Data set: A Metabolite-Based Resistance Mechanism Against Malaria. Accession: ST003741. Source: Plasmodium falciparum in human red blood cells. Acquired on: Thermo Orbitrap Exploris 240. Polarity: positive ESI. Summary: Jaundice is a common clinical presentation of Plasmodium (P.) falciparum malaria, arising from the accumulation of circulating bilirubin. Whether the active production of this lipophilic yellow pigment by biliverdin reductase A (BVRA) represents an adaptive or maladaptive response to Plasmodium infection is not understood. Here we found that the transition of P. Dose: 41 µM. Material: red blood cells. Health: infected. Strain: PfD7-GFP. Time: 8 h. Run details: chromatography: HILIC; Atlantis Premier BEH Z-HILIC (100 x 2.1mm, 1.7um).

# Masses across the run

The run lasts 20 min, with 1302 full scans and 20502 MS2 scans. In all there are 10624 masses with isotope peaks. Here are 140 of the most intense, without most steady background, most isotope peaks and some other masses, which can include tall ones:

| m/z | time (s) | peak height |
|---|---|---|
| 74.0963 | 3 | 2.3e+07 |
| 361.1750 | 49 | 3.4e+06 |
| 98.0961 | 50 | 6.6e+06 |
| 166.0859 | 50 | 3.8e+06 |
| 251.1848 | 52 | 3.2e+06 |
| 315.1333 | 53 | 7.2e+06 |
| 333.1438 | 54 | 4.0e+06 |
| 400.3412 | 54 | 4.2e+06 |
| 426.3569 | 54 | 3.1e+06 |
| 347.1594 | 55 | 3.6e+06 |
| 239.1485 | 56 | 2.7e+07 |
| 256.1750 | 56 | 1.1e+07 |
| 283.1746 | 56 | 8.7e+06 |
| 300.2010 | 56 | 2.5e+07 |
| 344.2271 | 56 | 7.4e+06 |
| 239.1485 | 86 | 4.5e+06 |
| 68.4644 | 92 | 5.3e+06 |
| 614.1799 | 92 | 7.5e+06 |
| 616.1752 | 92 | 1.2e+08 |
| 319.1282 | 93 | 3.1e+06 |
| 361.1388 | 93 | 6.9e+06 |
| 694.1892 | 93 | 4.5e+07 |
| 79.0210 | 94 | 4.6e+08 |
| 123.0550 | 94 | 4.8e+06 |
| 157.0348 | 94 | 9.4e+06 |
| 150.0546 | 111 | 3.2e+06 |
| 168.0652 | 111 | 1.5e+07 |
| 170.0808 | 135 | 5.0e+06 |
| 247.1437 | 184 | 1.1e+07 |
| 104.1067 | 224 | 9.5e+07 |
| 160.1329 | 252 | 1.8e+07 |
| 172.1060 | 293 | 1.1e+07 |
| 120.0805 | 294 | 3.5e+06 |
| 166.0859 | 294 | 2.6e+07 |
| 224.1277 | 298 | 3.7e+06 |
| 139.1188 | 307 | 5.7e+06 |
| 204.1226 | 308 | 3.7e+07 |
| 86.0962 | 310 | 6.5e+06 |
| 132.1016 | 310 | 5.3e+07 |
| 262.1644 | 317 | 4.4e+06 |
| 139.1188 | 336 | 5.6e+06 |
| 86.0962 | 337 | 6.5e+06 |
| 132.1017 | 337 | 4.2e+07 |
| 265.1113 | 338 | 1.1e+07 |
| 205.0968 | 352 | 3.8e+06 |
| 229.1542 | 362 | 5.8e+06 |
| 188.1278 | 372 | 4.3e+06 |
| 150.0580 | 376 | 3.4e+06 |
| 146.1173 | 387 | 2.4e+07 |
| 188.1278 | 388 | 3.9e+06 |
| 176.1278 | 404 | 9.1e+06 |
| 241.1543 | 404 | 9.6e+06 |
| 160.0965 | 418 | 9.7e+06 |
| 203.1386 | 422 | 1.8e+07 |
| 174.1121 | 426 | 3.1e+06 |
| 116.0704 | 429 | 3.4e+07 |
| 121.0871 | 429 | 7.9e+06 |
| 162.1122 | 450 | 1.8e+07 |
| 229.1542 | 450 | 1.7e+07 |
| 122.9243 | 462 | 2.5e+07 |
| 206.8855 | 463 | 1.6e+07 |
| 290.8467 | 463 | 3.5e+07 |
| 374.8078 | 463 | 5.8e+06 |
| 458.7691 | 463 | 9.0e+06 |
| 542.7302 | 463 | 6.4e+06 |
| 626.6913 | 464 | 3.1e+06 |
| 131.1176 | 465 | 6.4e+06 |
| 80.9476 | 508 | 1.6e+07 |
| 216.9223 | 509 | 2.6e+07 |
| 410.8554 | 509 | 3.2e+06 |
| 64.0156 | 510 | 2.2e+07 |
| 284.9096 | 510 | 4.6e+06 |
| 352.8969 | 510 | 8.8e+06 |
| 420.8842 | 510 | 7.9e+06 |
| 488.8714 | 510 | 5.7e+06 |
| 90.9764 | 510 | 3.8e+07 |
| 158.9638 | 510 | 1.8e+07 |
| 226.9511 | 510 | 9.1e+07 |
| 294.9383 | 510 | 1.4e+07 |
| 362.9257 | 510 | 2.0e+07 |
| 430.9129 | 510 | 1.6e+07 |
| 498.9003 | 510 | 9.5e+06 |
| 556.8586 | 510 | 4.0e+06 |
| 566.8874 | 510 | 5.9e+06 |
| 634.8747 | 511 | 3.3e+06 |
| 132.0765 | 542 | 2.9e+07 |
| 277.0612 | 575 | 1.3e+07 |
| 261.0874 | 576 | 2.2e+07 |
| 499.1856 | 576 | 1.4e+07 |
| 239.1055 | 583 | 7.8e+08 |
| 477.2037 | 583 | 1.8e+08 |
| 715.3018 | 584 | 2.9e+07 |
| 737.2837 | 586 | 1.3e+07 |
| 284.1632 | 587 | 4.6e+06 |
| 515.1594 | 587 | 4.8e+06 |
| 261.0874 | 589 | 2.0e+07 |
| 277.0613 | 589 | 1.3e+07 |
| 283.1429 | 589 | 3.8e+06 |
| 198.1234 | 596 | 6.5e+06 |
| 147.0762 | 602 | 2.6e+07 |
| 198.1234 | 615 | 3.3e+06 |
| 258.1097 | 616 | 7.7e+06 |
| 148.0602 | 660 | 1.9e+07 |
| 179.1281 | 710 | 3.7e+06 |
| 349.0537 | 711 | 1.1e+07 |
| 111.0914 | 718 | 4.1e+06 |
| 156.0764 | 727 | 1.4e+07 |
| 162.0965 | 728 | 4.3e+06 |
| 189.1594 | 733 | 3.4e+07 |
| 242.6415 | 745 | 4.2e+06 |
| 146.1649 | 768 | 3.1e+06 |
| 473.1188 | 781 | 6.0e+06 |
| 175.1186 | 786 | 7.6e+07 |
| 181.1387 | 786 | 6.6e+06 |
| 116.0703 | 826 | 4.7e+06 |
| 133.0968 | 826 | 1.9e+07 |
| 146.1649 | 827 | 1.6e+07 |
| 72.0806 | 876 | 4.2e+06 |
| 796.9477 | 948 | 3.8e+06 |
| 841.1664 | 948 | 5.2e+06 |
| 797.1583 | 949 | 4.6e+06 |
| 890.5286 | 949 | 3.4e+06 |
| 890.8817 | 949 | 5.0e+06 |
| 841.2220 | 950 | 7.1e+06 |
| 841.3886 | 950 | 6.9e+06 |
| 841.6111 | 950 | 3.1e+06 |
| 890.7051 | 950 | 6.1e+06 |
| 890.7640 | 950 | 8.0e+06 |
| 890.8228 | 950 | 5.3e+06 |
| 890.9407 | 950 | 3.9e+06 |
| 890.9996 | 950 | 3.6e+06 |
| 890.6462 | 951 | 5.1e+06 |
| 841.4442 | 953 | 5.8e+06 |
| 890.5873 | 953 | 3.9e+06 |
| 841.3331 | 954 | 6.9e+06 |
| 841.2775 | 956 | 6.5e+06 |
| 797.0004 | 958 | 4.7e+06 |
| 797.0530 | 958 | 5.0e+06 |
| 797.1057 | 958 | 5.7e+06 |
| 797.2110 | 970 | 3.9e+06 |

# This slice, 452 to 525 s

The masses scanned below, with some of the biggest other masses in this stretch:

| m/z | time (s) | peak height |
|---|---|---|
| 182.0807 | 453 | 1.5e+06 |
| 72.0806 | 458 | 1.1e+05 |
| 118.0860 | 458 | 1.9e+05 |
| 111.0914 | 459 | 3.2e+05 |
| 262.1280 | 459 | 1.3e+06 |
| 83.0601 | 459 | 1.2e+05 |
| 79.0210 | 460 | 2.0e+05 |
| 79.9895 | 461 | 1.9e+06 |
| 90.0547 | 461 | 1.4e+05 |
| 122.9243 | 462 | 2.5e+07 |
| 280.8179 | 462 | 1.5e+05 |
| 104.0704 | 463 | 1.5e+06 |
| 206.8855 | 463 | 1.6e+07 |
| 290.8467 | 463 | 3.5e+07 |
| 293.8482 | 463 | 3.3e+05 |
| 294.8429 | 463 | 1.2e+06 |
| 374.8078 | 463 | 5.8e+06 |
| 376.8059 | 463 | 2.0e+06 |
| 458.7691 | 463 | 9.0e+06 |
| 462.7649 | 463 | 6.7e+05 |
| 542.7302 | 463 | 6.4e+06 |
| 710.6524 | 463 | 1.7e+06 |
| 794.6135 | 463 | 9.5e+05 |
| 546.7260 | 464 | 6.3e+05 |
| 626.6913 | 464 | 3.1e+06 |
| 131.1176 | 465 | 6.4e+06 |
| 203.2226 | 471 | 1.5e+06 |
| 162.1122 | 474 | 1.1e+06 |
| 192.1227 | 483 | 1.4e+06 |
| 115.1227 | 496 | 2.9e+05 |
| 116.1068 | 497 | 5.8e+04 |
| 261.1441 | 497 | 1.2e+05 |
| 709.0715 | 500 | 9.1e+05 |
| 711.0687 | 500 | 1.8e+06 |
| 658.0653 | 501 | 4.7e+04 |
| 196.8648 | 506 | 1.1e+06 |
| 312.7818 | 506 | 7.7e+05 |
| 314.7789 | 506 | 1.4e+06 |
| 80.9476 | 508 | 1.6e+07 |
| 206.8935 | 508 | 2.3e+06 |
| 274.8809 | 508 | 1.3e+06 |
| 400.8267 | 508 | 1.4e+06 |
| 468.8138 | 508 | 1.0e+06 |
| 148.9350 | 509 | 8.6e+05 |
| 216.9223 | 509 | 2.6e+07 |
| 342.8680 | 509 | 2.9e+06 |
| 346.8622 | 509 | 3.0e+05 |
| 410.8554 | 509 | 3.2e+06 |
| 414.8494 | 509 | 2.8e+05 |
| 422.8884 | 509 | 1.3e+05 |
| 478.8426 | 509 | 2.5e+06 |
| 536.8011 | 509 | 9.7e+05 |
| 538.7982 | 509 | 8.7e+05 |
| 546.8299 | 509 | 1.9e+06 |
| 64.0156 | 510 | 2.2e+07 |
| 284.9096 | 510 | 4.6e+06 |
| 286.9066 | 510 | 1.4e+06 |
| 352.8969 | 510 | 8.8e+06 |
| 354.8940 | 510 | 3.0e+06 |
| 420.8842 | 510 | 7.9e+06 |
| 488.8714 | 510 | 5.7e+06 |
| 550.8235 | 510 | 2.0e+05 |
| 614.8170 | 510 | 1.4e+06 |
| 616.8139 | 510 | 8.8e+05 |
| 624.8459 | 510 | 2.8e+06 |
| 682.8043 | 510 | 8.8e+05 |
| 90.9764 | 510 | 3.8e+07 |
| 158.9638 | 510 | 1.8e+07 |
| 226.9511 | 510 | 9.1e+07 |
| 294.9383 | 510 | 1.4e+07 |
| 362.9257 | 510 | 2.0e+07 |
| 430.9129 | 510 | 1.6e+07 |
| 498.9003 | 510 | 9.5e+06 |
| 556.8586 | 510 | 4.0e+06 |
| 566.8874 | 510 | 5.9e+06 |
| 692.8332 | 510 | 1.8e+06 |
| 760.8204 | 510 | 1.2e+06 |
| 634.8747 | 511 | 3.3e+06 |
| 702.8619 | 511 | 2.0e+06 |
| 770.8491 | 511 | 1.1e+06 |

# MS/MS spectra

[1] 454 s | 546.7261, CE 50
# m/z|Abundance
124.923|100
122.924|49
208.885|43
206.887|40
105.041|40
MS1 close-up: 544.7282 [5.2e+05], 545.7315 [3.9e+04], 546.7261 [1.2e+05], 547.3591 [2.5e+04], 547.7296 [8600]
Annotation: Reads as inorganic or metal-containing ion. Confidence 0.80.

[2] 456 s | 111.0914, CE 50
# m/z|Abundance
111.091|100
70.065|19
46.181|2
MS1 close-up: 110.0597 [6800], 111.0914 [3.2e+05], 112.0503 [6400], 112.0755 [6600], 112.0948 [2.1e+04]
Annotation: The ion is C6H11N2+. A better scan would help confirm this. Confidence 0.97.
Annotated peaks:
  70.065 C4H8N+ (loss of C2H3N)
  111.091 C6H11N2+ (precursor)

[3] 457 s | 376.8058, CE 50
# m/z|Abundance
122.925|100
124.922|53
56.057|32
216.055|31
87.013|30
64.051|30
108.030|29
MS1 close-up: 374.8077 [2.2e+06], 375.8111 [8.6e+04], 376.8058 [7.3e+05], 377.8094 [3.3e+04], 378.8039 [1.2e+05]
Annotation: Reads as inorganic or metal-containing ion. A better scan would help confirm this. Confidence 0.78.

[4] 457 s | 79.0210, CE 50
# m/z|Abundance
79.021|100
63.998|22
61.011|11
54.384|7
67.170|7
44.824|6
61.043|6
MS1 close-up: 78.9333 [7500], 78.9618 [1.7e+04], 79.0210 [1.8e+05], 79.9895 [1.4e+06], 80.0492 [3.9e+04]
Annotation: Ion C2H7OS+, likely [M+H]+ of C2H6OS; structure open. Confidence 0.83.
Annotated peaks:
  61.011 C2H5S+ (loss of H2O)
  79.021 C2H7OS+ (precursor)
Structure candidates for C2H6OS [M+H]+, most likely first:
  Dimethyl sulfoxide, C[S+](C)[O-], p=0.43
  2-Mercaptoethanol, OCCS, p=0.06
  1-sulfanylethanol, CC(O)S, p=0.05
  other, p=0.46

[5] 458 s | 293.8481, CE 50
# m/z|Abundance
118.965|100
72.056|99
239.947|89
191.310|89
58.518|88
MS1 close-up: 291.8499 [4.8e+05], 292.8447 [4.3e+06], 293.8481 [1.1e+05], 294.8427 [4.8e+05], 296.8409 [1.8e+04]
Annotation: Reads as inorganic or metal-containing ion. A better scan would help confirm this. Confidence 0.78.

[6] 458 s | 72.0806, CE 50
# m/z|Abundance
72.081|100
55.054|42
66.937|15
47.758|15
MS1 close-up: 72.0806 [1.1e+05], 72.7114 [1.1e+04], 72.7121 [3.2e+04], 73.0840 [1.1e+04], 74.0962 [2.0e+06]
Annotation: The ion is C4H10N+. A better scan would help confirm this. Confidence 0.98.
Annotated peaks:
  55.054 C4H7+ (loss of NH3)
  72.081 C4H10N+ (precursor)

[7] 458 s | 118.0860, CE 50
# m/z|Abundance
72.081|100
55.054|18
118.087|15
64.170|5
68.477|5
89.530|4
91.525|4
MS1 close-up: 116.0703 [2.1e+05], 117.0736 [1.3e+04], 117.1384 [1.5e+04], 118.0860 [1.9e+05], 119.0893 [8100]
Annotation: The ion is C5H12NO2+. Confidence 1.00. Class: Carboxylic acids and derivatives.
Annotated peaks:
  55.054 C4H7+ (loss of CH5NO2)
  72.081 C4H10N+ (loss of CH2O2)
  118.087 C5H12NO2+ (precursor)

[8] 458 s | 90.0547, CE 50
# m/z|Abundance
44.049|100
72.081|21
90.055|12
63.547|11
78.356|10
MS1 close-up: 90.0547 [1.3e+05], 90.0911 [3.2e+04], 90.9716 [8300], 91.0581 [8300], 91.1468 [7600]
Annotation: [M+H]+ of C3H7NO2; best candidate, uncertain: Alanine, CC(N)C(=O)O. Confidence 0.51. Class: Carboxylic acids and derivatives.
Annotated peaks:
  44.049 C2H6N+ (loss of CH2O2)
  90.055 C3H8NO2+ (precursor)
Structure candidates for C3H7NO2 [M+H]+, most likely first:
  Alanine, CC(N)C(=O)O, p=0.51
  Sarcosine, CNCC(=O)O, p=0.13
  other, p=0.36

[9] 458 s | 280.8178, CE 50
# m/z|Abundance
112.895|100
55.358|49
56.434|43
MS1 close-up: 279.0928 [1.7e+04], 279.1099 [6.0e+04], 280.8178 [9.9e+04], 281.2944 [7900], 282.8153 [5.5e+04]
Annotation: Reads as inorganic or metal-containing ion. A better scan would help confirm this. Confidence 0.78.

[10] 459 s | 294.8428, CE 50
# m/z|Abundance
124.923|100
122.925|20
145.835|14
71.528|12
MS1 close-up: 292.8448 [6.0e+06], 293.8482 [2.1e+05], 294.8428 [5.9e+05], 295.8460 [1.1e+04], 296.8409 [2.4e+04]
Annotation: Reads as inorganic or metal-containing ion. Confidence 0.80.

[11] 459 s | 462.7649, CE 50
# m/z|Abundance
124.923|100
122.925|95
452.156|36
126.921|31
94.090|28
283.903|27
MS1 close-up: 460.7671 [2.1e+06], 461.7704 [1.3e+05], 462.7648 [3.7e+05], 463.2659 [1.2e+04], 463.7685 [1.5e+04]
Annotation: Reads as inorganic or metal-containing ion. Confidence 0.80.

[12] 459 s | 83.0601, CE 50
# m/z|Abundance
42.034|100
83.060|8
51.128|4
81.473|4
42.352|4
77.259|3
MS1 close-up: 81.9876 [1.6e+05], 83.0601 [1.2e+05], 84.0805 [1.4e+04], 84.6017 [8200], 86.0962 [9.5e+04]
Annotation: The ion is C4H7N2+. A better scan would help confirm this. Confidence 0.97.
Annotated peaks:
  42.034 C2H4N+ (loss of C2H3N)
  83.060 C4H7N2+ (precursor)

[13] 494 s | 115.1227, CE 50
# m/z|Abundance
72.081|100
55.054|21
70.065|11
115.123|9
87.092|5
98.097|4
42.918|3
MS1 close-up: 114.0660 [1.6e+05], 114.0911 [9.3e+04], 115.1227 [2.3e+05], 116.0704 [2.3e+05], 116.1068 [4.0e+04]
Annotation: Ion C6H15N2+, likely [M+H]+ of C6H14N2; structure open. Confidence 0.74.
Annotated peaks:
  55.054 C4H7+ (loss of C2H8N2)
  70.065 C4H8N+ (loss of C2H7N)
  72.081 C4H10N+ (loss of C2H5N)
  87.092 C4H11N2+ (loss of C2H4)
  115.123 C6H15N2+ (precursor)
Structure candidates for C6H14N2 [M+H]+, most likely first:
  2,4,5-trimethylimidazolidine, CC1NC(C)C(C)N1, p=0.05
  2-methyl-1,3-diazepane, CC1NCCCCN1, p=0.04
  N'-ethenylbutane-1,4-diamine, C=CNCCCCN, p=0.04
  2-(aziridin-1-yl)-2-methylpropan-1-amine, CC(C)(CN)N1CC1, p=0.03
  other, p=0.84

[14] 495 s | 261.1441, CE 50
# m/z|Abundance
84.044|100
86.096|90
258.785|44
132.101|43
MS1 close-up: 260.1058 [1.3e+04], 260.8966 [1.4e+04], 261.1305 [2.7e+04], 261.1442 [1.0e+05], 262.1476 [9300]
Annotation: Ion C11H21N2O5+, likely [M+H]+ of C11H20N2O5; structure open. Confidence 0.98. Class: Carboxylic acids and derivatives.
Annotated peaks:
  84.044 C4H6NO+ (loss of C7H15NO4)
  86.096 C5H12N+ (loss of C6H9NO5)
  132.101 C6H14NO2+ (loss of C5H7NO3)
Structure candidates for C11H20N2O5 [M+H]+, most likely first:
  gamma-Glutamylleucine, CC(C)CC(NC(=O)CCC(N)C(=O)O)C(=O)O, p=0.19
  gamma-Glu-Ile, CCC(C)C(NC(=O)CCC(N)C(=O)O)C(=O)O, p=0.11
  Glu-Leu, CC(C)CC(NC(=O)C(N)CCC(=O)O)C(=O)O, p=0.09
  other, p=0.61

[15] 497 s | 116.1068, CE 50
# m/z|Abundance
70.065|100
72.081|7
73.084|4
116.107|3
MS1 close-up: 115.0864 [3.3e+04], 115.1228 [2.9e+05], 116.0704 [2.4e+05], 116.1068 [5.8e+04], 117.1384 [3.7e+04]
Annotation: The ion is C6H14NO+. Confidence 0.99.
Annotated peaks:
  70.065 C4H8N+ (loss of C2H6O)
  72.081 C4H10N+ (loss of C2H4O)
  116.107 C6H14NO+ (precursor)

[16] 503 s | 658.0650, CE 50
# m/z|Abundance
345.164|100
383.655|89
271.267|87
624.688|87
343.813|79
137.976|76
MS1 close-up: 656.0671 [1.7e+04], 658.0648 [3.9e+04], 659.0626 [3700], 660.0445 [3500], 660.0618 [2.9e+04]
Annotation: Reads as inorganic or metal-containing ion. Confidence 0.65.

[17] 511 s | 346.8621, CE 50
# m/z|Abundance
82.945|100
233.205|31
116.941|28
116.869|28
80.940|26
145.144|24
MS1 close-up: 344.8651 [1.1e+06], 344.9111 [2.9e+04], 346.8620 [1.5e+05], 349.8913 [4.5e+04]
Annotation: Reads as inorganic or metal-containing ion. Confidence 0.65.

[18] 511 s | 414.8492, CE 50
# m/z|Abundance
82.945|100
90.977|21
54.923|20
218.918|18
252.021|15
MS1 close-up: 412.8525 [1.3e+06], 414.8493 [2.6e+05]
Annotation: Reads as inorganic or metal-containing ion. Confidence 0.65.

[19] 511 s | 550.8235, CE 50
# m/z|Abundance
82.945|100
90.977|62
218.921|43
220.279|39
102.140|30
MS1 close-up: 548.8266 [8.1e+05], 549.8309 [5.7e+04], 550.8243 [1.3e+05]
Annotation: Reads as inorganic or metal-containing ion. Confidence 0.65.

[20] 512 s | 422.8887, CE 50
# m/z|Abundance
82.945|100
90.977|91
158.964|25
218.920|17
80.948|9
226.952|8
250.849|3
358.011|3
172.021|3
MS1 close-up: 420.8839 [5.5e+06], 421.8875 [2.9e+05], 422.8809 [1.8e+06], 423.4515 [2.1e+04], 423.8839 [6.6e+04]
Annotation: Reads as inorganic or metal-containing ion. Confidence 0.65. The spectrum may be mixed.

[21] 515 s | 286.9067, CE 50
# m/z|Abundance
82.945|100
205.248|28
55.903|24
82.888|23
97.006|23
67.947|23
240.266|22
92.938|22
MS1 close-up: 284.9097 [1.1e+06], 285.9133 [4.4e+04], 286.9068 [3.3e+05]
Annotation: Reads as inorganic or metal-containing ion. Confidence 0.65.

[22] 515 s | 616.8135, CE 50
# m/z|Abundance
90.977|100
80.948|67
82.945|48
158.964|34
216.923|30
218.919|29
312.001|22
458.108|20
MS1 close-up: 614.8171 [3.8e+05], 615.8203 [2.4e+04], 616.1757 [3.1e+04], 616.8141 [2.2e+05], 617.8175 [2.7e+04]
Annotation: Reads as inorganic or metal-containing ion. Confidence 0.80.

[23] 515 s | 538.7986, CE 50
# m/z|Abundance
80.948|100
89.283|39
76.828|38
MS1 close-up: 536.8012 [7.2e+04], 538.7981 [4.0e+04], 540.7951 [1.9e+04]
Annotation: Reads as inorganic or metal-containing ion. A better scan would help confirm this. Confidence 0.78.

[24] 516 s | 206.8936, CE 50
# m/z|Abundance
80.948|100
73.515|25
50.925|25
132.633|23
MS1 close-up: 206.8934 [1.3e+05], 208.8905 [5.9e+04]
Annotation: Reads as inorganic or metal-containing ion. Confidence 0.80.

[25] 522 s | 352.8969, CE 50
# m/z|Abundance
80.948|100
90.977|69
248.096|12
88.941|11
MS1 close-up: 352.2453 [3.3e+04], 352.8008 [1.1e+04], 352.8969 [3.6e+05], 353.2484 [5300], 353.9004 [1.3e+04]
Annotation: Reads as inorganic or metal-containing ion. Confidence 0.65.

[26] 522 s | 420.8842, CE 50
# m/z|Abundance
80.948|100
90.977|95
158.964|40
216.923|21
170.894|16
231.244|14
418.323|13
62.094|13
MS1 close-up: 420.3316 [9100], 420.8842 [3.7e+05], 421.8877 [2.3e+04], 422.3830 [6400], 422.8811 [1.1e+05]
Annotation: Reads as inorganic or metal-containing ion. Confidence 0.80.

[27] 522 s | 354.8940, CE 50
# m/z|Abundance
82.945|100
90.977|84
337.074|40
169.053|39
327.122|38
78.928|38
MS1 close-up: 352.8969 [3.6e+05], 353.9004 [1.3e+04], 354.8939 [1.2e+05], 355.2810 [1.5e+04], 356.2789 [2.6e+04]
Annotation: Reads as inorganic or metal-containing ion. A better scan would help confirm this. Confidence 0.78.

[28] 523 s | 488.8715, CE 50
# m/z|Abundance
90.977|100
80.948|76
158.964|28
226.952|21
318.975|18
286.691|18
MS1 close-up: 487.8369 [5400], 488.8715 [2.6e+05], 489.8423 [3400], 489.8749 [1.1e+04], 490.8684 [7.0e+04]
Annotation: Reads as inorganic or metal-containing ion. Confidence 0.80.

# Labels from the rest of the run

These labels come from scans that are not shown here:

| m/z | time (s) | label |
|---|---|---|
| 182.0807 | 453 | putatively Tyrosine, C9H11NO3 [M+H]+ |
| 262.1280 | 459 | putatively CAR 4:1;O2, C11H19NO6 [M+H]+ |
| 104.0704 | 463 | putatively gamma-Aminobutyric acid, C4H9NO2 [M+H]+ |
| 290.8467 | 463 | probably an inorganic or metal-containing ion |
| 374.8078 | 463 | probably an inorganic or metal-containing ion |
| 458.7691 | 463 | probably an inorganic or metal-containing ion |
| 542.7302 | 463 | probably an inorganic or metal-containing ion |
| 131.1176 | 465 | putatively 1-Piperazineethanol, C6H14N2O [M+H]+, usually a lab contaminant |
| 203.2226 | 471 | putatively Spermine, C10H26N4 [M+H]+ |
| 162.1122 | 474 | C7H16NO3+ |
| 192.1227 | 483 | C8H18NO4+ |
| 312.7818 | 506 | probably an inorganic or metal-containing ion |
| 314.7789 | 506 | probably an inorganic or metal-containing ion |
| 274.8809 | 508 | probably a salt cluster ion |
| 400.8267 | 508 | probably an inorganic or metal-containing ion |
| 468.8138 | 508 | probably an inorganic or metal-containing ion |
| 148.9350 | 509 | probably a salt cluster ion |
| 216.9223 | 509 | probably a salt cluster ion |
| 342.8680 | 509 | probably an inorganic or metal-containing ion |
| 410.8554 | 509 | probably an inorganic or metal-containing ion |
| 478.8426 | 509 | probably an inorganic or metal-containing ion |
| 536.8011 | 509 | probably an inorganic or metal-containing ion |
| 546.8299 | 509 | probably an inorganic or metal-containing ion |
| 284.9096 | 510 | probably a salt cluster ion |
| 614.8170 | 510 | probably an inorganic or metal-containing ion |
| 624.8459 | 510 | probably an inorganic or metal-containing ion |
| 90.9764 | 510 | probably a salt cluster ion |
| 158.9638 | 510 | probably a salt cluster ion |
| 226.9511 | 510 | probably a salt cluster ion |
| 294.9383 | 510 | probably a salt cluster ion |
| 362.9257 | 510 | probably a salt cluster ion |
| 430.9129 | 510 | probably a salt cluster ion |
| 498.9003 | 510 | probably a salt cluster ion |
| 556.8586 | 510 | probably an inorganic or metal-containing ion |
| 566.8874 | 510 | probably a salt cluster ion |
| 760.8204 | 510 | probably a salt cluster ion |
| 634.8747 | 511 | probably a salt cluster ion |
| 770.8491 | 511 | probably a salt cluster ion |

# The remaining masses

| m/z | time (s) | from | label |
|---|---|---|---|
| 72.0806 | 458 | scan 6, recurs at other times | probably C4H10N+ (perhaps background, or a peak's tail) |
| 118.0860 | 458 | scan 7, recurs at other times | C5H12NO2+ (perhaps background, or a peak's tail) |
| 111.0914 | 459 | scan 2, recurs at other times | probably C6H11N2+ (perhaps background, or a peak's tail) |
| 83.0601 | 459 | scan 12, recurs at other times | probably C4H7N2+ (perhaps background, or a peak's tail) |
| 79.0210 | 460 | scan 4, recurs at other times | probably C2H6OS [M+H]+ (perhaps background, or a peak's tail) |
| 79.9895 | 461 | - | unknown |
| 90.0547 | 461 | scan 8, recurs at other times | tentatively Alanine, C3H7NO2 [M+H]+ (perhaps background, or a peak's tail) |
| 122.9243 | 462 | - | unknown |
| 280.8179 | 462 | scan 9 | probably an inorganic or metal-containing ion |
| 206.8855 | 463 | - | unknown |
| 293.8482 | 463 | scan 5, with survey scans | probably an isotope peak of 290.8467 |
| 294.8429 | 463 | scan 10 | probably an inorganic or metal-containing ion |
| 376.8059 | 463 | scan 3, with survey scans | probably an isotope peak of 374.8078 |
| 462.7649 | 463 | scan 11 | probably an inorganic or metal-containing ion |
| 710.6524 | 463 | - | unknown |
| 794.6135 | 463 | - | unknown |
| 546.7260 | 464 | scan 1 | probably an inorganic or metal-containing ion |
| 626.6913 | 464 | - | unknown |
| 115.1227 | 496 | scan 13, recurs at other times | probably C6H14N2 [M+H]+ (perhaps background, or a peak's tail) |
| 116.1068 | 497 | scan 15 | C6H14NO+ |
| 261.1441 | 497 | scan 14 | probably C11H20N2O5 [M+H]+ |
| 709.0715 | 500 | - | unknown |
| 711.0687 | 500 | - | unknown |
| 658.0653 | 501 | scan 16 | probably an inorganic or metal-containing ion |
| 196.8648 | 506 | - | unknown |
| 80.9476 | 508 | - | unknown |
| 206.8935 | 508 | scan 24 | probably an inorganic or metal-containing ion |
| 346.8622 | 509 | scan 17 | probably an inorganic or metal-containing ion |
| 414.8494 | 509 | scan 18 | probably an inorganic or metal-containing ion |
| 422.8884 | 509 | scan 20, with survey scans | probably an isotope peak of 420.8842 |
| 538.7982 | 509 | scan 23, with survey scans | probably an isotope peak of 536.8011 |
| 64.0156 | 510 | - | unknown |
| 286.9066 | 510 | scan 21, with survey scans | probably an isotope peak of 284.9096 |
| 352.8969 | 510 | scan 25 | probably an inorganic or metal-containing ion |
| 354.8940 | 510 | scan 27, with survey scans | probably an isotope peak of 352.8969 |
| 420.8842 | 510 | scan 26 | probably an inorganic or metal-containing ion |
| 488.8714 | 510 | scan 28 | probably an inorganic or metal-containing ion |
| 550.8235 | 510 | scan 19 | probably an inorganic or metal-containing ion |
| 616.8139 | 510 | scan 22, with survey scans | probably an isotope peak of 614.8170 |
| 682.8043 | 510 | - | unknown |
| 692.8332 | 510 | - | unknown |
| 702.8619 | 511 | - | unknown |